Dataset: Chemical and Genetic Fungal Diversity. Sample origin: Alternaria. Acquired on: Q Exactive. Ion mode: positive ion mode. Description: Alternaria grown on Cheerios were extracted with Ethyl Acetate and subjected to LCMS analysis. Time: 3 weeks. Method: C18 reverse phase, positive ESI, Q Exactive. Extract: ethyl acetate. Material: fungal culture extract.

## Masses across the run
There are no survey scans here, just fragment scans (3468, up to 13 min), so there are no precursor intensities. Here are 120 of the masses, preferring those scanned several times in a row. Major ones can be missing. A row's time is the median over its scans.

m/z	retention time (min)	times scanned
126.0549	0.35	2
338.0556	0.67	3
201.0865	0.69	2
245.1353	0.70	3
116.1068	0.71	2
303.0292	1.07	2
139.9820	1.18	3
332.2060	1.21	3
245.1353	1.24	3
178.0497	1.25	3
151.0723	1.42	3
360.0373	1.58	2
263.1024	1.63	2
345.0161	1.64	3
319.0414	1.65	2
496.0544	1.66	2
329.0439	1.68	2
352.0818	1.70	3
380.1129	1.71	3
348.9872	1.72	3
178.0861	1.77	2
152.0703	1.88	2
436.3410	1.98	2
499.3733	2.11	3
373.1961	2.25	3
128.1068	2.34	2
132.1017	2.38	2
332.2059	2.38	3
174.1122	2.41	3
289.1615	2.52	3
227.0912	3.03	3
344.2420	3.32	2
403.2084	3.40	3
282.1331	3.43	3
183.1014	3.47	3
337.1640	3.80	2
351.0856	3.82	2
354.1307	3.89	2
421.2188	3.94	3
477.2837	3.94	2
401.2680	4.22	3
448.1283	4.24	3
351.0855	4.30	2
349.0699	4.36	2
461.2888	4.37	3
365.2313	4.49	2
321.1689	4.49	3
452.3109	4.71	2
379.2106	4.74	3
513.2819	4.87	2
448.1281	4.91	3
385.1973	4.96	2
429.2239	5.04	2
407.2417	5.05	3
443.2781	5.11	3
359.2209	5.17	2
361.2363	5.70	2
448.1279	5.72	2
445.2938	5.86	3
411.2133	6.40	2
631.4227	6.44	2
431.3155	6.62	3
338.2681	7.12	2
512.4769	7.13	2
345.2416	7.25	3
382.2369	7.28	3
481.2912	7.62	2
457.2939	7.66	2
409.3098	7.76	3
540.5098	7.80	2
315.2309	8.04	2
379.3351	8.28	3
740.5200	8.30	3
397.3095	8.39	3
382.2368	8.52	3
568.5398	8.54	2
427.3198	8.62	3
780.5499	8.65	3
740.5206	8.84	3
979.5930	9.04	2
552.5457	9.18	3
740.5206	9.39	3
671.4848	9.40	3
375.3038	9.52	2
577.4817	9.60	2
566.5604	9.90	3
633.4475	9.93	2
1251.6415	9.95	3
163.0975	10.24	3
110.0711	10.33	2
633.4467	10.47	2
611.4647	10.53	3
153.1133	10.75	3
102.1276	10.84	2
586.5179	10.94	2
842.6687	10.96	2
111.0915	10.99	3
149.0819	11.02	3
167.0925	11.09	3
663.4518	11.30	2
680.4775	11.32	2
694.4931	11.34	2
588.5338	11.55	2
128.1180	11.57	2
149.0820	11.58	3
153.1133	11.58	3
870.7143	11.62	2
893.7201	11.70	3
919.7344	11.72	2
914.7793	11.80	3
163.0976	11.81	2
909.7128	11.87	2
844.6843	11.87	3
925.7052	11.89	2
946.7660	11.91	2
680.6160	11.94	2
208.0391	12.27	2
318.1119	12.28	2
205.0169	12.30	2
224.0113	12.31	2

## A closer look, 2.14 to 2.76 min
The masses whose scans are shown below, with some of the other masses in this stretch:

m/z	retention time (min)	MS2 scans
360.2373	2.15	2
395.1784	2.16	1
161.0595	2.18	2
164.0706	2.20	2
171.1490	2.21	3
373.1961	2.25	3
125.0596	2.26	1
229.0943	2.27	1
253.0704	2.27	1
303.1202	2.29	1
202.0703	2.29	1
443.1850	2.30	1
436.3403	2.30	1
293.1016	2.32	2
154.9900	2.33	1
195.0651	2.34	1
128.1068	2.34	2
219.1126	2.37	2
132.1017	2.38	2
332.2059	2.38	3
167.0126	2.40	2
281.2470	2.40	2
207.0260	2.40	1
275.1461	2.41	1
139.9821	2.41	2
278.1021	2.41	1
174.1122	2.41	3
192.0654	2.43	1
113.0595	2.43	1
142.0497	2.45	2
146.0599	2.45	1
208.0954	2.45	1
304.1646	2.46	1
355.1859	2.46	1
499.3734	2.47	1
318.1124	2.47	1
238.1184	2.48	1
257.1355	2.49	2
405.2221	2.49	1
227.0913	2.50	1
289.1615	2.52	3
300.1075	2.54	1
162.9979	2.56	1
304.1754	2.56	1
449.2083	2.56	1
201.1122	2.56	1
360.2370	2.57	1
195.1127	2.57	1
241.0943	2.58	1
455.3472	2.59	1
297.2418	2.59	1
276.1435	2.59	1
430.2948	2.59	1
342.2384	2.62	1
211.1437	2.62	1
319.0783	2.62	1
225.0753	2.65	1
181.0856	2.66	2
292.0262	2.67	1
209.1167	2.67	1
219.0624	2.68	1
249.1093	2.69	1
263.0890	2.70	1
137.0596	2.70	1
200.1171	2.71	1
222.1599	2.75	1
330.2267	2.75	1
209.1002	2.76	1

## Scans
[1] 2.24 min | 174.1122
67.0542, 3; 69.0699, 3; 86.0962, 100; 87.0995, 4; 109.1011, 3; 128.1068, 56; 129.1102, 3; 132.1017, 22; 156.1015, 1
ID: Tentatively N-acetyl-l-leucine, CC(=O)NC(CC(C)C)C(=O)O or a related isomer (C8H15NO3, [M+H]+). (p = 0.64). Likely class: Carboxylic acids and derivatives.
Fragment ions: 86.0962: C5H12N+ loss of C3H4O3; 128.1068: C7H14NO+ loss of CH2O2; 132.1017: C6H14NO2+ loss of C2H2O

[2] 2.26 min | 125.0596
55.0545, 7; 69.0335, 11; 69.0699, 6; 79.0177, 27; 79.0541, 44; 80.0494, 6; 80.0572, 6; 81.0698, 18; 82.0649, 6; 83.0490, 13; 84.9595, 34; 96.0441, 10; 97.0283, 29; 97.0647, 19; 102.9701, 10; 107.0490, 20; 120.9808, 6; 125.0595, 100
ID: C7H9O2+; most likely C7H8O2 as [M+H]+. No structure assigned. (p = 0.74).
Fragment ions: 55.0545: C4H7+ loss of C3H2O2; 69.0335: C4H5O+ loss of C3H4O; 69.0699: C5H9+ loss of C2O2; 79.0177: C5H3O+ loss of C2H6O; 79.0541: C6H7+ loss of CH2O2; 81.0698: C6H9+ loss of CO2; 83.0490: C5H7O+ loss of C2H2O; 97.0283: C5H5O2+ loss of C2H4; 97.0647: C6H9O+ loss of CO; 107.0490: C7H7O+ loss of H2O; 125.0595: C7H9O2+ (precursor)
Possible structures for C7H8O2 [M+H]+ (probability): Gastrodigenin, OCc1ccc(O)cc1 0.06; Methylhydroquinone, Cc1cc(O)ccc1O 0.04; 3-hydroxybenzyl alcohol, OCc1cccc(O)c1 0.04; something else 0.86

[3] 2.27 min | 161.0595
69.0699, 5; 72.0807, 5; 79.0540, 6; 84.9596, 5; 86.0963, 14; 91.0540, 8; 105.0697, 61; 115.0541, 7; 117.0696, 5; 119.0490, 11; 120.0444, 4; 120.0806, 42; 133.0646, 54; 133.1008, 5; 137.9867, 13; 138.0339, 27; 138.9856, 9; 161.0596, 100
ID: Mass differences fit CO to 133.0646, C2H2O to 119.0490, CH2O2 to 115.0541. By mass alone: 117.0696 C9H9+, 115.0541 C9H7+, 105.0697 C8H9+, 91.0540 C7H7+, 86.0963 C5H12N+, 79.0540 C6H7+, 72.0807 C4H10N+. Possible markers: 86.0963 (leucine or isoleucine immonium).

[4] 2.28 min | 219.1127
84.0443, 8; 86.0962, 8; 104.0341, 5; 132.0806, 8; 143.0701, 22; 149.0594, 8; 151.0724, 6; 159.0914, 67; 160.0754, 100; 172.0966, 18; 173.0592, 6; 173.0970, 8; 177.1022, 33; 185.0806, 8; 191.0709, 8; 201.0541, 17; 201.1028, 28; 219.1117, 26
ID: C12H15N2O2+; most likely C12H14N2O2 as [M+H]+. No structure assigned. (p = 0.81). Likely class: Indoles and derivatives.
Fragment ions: 84.0443: C4H6NO+; 132.0806: C9H10N+ loss of C3H5NO2; 149.0594: C9H9O2+ loss of C3H6N2; 159.0914: C10H11N2+ loss of C2H4O2; 160.0754: C10H10NO+ loss of C2H5NO; 173.0592: C11H9O2+ loss of CH6N2; 177.1022: C10H13N2O+ loss of C2H2O; 201.1028: C12H13N2O+ loss of H2O; 219.1117: C12H15N2O2+ (precursor)

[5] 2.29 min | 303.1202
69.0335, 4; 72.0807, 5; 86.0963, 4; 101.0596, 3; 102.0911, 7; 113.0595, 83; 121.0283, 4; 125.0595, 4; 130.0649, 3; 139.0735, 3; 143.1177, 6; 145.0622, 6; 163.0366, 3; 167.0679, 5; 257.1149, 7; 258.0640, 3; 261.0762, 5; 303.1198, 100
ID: C15H20NaO5+; most likely C15H20O5 as [M+Na]+. No structure assigned. (p = 0.91).
Fragment ions: 69.0335: C4H5O+; 113.0595: C6H9O2+; 121.0283: C7H5O2+; 125.0595: C7H9O2+; 145.0622: C8H10NaO+; 167.0679: C7H12NaO3+; 257.1149: C14H18NaO3+ loss of CH2O2; 303.1198: C15H20NaO5+ (precursor)

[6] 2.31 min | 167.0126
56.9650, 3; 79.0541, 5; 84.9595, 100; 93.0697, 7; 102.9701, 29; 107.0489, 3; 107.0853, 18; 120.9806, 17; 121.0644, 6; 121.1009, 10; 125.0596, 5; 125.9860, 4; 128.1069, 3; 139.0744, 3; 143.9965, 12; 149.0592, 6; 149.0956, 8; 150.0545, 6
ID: Reads as inorganic or metal-containing ion. (p = 0.80)

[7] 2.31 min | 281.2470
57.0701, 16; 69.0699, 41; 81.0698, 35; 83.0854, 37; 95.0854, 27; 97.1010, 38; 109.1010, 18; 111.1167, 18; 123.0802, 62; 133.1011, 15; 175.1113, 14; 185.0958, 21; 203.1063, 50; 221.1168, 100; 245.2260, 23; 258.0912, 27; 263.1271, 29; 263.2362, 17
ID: The ion is C18H33O2+. (p = 1.00).
Fragment ions: 57.0701: C4H9+; 69.0699: C5H9+; 81.0698: C6H9+; 83.0854: C6H11+; 95.0854: C7H11+; 97.1010: C7H13+; 109.1010: C8H13+; 111.1167: C8H15+; 123.0802: C8H11O+; 133.1011: C10H13+; 245.2260: C18H29+ loss of 2 H2O; 263.2362: C18H31O+ loss of H2O

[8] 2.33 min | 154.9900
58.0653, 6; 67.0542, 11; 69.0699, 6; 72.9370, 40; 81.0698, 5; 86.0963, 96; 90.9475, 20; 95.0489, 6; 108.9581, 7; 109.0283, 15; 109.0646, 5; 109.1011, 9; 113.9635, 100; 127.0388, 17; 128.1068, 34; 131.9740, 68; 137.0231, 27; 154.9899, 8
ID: Likely iron adduct ion: FeC4H7N2O+. (p = 0.93)

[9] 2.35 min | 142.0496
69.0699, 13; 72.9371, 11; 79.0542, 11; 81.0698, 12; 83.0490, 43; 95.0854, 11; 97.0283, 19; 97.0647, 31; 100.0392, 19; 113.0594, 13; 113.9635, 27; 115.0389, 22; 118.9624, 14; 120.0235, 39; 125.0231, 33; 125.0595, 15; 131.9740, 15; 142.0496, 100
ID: The ion is C6H8NO3+. A better scan would help confirm this.

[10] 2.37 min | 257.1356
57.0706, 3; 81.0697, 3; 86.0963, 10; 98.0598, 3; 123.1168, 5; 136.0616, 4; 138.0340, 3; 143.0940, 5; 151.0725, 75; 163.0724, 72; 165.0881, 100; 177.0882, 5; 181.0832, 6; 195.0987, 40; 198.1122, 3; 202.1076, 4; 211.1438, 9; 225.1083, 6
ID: Ion formula probably C9H17N6O3+. (p = 0.64).
Fragment ions: 86.0963: C5H12N+; 163.0724: C6H7N6+; 165.0881: C6H9N6+ loss of C3H8O3; 177.0882: C7H9N6+; 181.0832: C6H9N6O+ loss of C3H8O2; 195.0987: C7H11N6O+ loss of C2H6O2; 225.1083: C8H13N6O2+ loss of CH4O
Possible structures for C9H16N6O3 [M+H]+ (probability): COCNc1nc(NCC=O)nc(NCOC)n1 0.11; N-[4,6-bis(methoxymethylamino)-1,3,5-triazin-2-yl]acetamide, COCNc1nc(NCOC)nc(NC(C)=O)n1 0.05; something else 0.84

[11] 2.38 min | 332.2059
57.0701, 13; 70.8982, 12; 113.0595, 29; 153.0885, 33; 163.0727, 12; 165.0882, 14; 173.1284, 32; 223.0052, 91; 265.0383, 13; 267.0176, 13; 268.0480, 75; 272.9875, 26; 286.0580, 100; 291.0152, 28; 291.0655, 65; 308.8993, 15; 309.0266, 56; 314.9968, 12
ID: Ion formula probably C16H30NO6+. A better scan would help confirm this. Much of the strong signal is not assigned to this ion.

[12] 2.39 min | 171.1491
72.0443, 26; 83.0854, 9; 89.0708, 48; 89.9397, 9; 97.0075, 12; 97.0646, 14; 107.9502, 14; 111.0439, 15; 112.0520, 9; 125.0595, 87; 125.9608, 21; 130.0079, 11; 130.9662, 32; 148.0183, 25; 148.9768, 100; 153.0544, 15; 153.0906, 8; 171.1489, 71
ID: The ion is C9H19N2O+. A better scan would help confirm this. Much of the strong signal is not assigned to this ion.

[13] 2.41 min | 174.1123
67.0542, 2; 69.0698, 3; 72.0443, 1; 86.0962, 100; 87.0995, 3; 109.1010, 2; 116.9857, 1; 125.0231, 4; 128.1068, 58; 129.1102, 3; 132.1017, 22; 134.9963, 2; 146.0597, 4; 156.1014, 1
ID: Tentatively N-acetyl-l-leucine, CC(=O)NC(CC(C)C)C(=O)O or a related isomer (C8H15NO3, [M+H]+). (p = 0.64). Likely class: Carboxylic acids and derivatives.
Fragment ions: 86.0962: C5H12N+ loss of C3H4O3; 128.1068: C7H14NO+ loss of CH2O2; 132.1017: C6H14NO2+ loss of C2H2O

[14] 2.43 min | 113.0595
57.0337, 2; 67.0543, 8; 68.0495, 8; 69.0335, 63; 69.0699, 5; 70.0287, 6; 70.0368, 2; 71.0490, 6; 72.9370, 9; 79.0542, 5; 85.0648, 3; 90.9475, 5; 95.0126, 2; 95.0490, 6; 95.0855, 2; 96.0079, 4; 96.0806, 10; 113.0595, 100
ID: The ion is C6H9O2+. May be an in-source fragment. (p = 1.00).
Fragment ions: 67.0543: C5H7+ loss of CH2O2; 69.0335: C4H5O+ loss of C2H4O; 69.0699: C5H9+ loss of CO2; 71.0490: C4H7O+ loss of C2H2O; 85.0648: C5H9O+ loss of CO; 95.0490: C6H7O+ loss of H2O; 113.0595: C6H9O2+ (precursor)

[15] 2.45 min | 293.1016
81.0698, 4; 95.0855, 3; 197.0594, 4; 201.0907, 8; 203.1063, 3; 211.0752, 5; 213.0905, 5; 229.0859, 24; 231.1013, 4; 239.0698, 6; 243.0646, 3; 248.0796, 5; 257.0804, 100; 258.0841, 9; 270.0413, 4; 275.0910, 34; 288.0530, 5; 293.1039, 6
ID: [M+H]+ of C15H16O6. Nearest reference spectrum Altenuene, COc1cc(O)c2c(c1)C1=CC(O)C(O)CC1(C)OC2=O; the fit is partial, so an isomer is as likely. (Organoheterocyclic compounds / Benzopyrans).
Fragment ions: 201.0907: C13H13O2+ loss of C2H4O4; 203.1063: C13H15O2+ loss of C2H2O4; 211.0752: C14H11O2+; 213.0905: C14H13O2+ loss of CH4O4; 229.0859: C14H13O3+ loss of CH2O2 + H2O; 231.1013: C14H15O3+ loss of CH2O3; 239.0698: C15H11O3+ loss of 3 H2O; 257.0804: C15H13O4+ loss of 2 H2O; 275.0910: C15H15O5+ loss of H2O; 293.1039: C15H17O6+ (precursor)

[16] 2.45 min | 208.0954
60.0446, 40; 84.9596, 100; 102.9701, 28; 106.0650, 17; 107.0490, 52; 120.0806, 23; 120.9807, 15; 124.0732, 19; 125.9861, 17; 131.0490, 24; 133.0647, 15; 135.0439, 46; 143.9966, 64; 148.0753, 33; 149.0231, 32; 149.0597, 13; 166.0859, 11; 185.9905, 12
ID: C11H14NO3+; most likely C11H13NO3 as [M+H]+. No structure assigned. A better scan would help confirm this. (p = 0.70).
Fragment ions: 60.0446: C2H6NO+; 106.0650: C7H8N+; 107.0490: C7H7O+; 120.0806: C8H10N+ loss of C3H4O3; 131.0490: C9H7O+ loss of C2H7NO2; 133.0647: C9H9O+ loss of C2H5NO2; 135.0439: C8H7O2+ loss of C3H7NO; 148.0753: C9H10NO+ loss of C2H4O2; 149.0231: C8H5O3+ loss of C3H9N; 149.0597: C9H9O2+ loss of C2H5NO; 166.0859: C9H12NO2+ loss of C2H2O
Possible structures for C11H13NO3 [M+H]+ (probability): 3-acetamido-3-phenylpropanoic acid, CC(=O)NC(CC(=O)O)c1ccccc1 0.49; something else 0.51

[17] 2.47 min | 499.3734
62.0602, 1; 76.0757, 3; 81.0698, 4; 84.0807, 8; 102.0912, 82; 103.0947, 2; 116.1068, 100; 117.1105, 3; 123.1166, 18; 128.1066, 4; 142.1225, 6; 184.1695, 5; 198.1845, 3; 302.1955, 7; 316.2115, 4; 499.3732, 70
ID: C27H51N2O6+; most likely C27H50N2O6 as [M+H]+. No structure assigned. (p = 0.97).
Fragment ions: 84.0807: C5H10N+; 102.0912: C5H12NO+; 116.1068: C6H14NO+; 123.1166: C9H15+; 128.1066: C7H14NO+; 142.1225: C8H16NO+; 184.1695: C11H22NO+; 302.1955: C15H28NO5+; 499.3732: C27H51N2O6+ (precursor)

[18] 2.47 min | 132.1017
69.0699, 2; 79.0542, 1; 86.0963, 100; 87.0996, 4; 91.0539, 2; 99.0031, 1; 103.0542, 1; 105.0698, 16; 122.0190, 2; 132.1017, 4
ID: C6H14NO2+; most likely C6H13NO2 as [M+H]+. No structure assigned. (p = 1.00). Likely class: Carboxylic acids and derivatives.
Fragment ions: 86.0963: C5H12N+ loss of CH2O2; 132.1017: C6H14NO2+ (precursor)
Possible structures for C6H13NO2 [M+H]+ (probability): Leucine, CC(C)CC(N)C(=O)O 0.15; Isoleucine, CCC(C)C(N)C(=O)O 0.04; Norleucine, CCCCC(N)C(=O)O 0.04; something else 0.77

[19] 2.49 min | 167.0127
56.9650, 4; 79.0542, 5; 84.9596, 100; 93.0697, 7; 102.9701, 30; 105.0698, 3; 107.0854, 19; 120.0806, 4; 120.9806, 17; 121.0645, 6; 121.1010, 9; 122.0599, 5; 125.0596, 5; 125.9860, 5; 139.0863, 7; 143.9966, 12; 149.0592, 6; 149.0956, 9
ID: Reads as inorganic or metal-containing ion. A better scan would help confirm this. (p = 0.78)

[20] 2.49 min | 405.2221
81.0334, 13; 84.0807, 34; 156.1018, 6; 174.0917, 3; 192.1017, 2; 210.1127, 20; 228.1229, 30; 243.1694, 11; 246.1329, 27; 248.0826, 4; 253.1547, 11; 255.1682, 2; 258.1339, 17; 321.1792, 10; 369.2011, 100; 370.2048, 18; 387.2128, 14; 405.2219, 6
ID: C18H33N2O8+; most likely C18H32N2O8 as [M+H]+. No structure assigned. (p = 0.86). Likely class: Carboxylic acids and derivatives.
Fragment ions: 81.0334: C5H5O+; 84.0807: C5H10N+; 156.1018: C8H14NO2+; 210.1127: C11H16NO3+; 228.1229: C11H18NO4+; 243.1694: C12H23N2O3+; 246.1329: C11H20NO5+; 253.1547: C13H21N2O3+; 258.1339: C12H20NO5+; 321.1792: C17H25N2O4+; 369.2011: C18H29N2O6+ loss of 2 H2O; 387.2128: C18H31N2O7+ loss of H2O; 405.2219: C18H33N2O8+ (precursor)

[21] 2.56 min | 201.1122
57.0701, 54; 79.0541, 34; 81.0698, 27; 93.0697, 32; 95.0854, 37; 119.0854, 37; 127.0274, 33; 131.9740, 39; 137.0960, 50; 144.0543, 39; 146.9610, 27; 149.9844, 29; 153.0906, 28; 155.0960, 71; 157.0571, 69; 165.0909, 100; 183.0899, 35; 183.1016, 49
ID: C10H17O4+; most likely C10H16O4 as [M+H]+. No structure assigned.

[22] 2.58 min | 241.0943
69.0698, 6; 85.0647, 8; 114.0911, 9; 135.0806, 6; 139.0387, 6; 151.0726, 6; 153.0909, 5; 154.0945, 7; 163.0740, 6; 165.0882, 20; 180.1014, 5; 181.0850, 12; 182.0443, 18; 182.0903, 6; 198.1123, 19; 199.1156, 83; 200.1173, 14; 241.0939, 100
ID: The ion is C12H14N2NaO2+. Another ion of the same compound would help confirm this.

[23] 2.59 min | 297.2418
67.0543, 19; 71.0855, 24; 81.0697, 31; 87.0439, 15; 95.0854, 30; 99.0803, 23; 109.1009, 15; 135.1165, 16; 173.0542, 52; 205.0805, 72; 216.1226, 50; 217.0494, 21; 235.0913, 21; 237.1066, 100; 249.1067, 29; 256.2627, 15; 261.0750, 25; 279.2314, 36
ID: The ion is C18H33O3+. Much of the strong signal is not assigned to this ion.

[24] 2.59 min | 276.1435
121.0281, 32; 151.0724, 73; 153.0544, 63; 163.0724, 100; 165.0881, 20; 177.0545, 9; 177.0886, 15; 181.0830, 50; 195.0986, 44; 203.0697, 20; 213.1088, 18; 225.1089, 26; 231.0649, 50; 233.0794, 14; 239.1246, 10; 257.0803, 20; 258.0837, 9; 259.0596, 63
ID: C12H22NO6+; most likely C12H18O6 as [M+NH4]+. No structure assigned. Much of the strong signal is not assigned to this ion.

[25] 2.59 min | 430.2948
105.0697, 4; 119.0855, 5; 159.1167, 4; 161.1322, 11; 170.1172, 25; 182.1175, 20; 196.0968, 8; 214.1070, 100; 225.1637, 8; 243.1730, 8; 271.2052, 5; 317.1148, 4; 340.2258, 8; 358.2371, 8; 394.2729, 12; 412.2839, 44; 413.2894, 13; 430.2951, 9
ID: [M+H]+ of C26H39NO4; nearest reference CCC(C)c1c(O)c(C(=O)C2C3C(C)CC(C)CC3C=CC2C2(C)OC2C)c(O)n1C, or a close isomer.
Fragment ions: 105.0697: C8H9+; 119.0855: C9H11+; 159.1167: C12H15+; 161.1322: C12H17+; 170.1172: C9H16NO2+; 182.1175: C10H16NO2+; 196.0968: C10H14NO3+; 214.1070: C10H16NO4+; 225.1637: C17H21+; 243.1730: C17H23O+; 340.2258: C22H30NO2+ loss of C4H10O2; 358.2371: C22H32NO3+ loss of C4H8O; 394.2729: C26H36NO2+ loss of 2 H2O; 412.2839: C26H38NO3+ loss of H2O; 430.2951: C26H40NO4+ (precursor)

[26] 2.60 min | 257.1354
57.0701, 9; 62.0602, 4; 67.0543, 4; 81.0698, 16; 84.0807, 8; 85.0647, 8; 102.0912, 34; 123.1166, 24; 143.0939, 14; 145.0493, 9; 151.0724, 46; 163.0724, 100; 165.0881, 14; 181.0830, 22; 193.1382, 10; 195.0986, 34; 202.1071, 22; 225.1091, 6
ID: By mass alone: 102.0912 C5H12NO+, 85.0647 C5H9O+, 84.0807 C5H10N+, 81.0698 C6H9+, 57.0701 C4H9+.

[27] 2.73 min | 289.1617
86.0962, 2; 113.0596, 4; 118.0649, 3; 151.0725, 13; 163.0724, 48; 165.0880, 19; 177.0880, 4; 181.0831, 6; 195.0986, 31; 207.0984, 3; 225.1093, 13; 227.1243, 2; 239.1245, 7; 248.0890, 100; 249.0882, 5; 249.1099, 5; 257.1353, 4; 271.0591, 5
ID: Ion formula probably C10H21N6O4+.

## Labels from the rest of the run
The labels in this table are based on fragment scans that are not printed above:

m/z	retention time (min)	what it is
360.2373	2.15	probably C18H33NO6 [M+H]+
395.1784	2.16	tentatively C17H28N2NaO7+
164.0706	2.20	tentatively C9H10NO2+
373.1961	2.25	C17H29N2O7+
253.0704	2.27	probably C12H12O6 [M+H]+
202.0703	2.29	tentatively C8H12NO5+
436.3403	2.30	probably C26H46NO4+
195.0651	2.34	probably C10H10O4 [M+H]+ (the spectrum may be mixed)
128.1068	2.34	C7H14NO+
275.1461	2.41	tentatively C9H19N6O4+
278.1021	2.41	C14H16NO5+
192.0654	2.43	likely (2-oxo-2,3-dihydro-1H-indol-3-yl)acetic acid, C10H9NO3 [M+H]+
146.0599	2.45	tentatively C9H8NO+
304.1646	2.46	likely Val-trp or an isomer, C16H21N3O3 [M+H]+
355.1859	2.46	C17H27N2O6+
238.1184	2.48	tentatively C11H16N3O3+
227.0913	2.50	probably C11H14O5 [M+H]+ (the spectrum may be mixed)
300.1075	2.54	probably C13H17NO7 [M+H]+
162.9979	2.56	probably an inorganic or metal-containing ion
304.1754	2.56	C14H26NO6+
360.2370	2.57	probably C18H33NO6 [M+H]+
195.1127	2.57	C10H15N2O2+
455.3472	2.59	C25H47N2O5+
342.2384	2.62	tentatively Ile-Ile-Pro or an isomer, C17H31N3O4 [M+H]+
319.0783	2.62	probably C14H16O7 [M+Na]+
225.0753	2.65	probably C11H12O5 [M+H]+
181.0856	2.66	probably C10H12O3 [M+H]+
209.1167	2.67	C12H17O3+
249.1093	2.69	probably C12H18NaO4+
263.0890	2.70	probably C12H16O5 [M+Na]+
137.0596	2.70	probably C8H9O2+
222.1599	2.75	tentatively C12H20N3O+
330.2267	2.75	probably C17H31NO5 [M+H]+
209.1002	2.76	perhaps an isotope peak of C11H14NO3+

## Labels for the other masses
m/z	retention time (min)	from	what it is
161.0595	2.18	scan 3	unknown
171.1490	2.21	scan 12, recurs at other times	probably C9H19N2O+ (the spectrum may be mixed) (perhaps background, or a peak's tail)
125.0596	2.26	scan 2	probably C7H8O2 [M+H]+
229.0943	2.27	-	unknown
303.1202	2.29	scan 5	probably C15H20O5 [M+Na]+
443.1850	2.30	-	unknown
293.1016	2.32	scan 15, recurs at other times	tentatively Altenuene or an isomer, C15H16O6 [M+H]+ (perhaps background, or a peak's tail)
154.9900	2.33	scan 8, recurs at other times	probably an iron adduct ion (perhaps background, or a peak's tail)
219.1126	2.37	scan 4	probably C12H14N2O2 [M+H]+
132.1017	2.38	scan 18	probably C6H13NO2 [M+H]+
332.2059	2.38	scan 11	tentatively C16H30NO6+ (the spectrum may be mixed)
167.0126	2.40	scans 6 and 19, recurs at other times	probably an inorganic or metal-containing ion (perhaps background, or a peak's tail)
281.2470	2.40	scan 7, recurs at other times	C18H33O2+ (perhaps background, or a peak's tail)
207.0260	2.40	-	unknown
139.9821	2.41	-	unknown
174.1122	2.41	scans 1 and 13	tentatively N-acetyl-l-leucine or an isomer, C8H15NO3 [M+H]+
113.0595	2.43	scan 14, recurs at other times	C6H9O2+ (perhaps background, or a peak's tail)
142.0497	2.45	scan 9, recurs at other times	probably C6H8NO3+ (perhaps background, or a peak's tail)
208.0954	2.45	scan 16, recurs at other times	probably C11H13NO3 [M+H]+ (perhaps background, or a peak's tail)
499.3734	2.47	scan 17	probably C27H50N2O6 [M+H]+
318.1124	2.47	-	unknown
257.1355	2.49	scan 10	tentatively C9H17N6O3+
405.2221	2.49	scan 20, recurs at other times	probably C18H32N2O8 [M+H]+ (perhaps background, or a peak's tail)
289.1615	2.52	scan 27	tentatively C10H21N6O4+
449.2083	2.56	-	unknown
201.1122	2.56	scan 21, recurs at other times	probably C10H16O4 [M+H]+ (perhaps background, or a peak's tail)
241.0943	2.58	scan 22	probably C12H14N2NaO2+
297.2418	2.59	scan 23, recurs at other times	probably C18H33O3+ (the spectrum may be mixed) (perhaps background, or a peak's tail)
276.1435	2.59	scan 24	probably C12H18O6 [M+NH4]+ (the spectrum may be mixed)
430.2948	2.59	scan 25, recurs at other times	tentatively CCC(C)c1c(O)c(C(=O)C2C3C(C)CC(C)CC3C=CC2C2(C)OC2C)c(O)n1C or an isomer, C26H39NO4 [M+H]+ (perhaps background, or a peak's tail)
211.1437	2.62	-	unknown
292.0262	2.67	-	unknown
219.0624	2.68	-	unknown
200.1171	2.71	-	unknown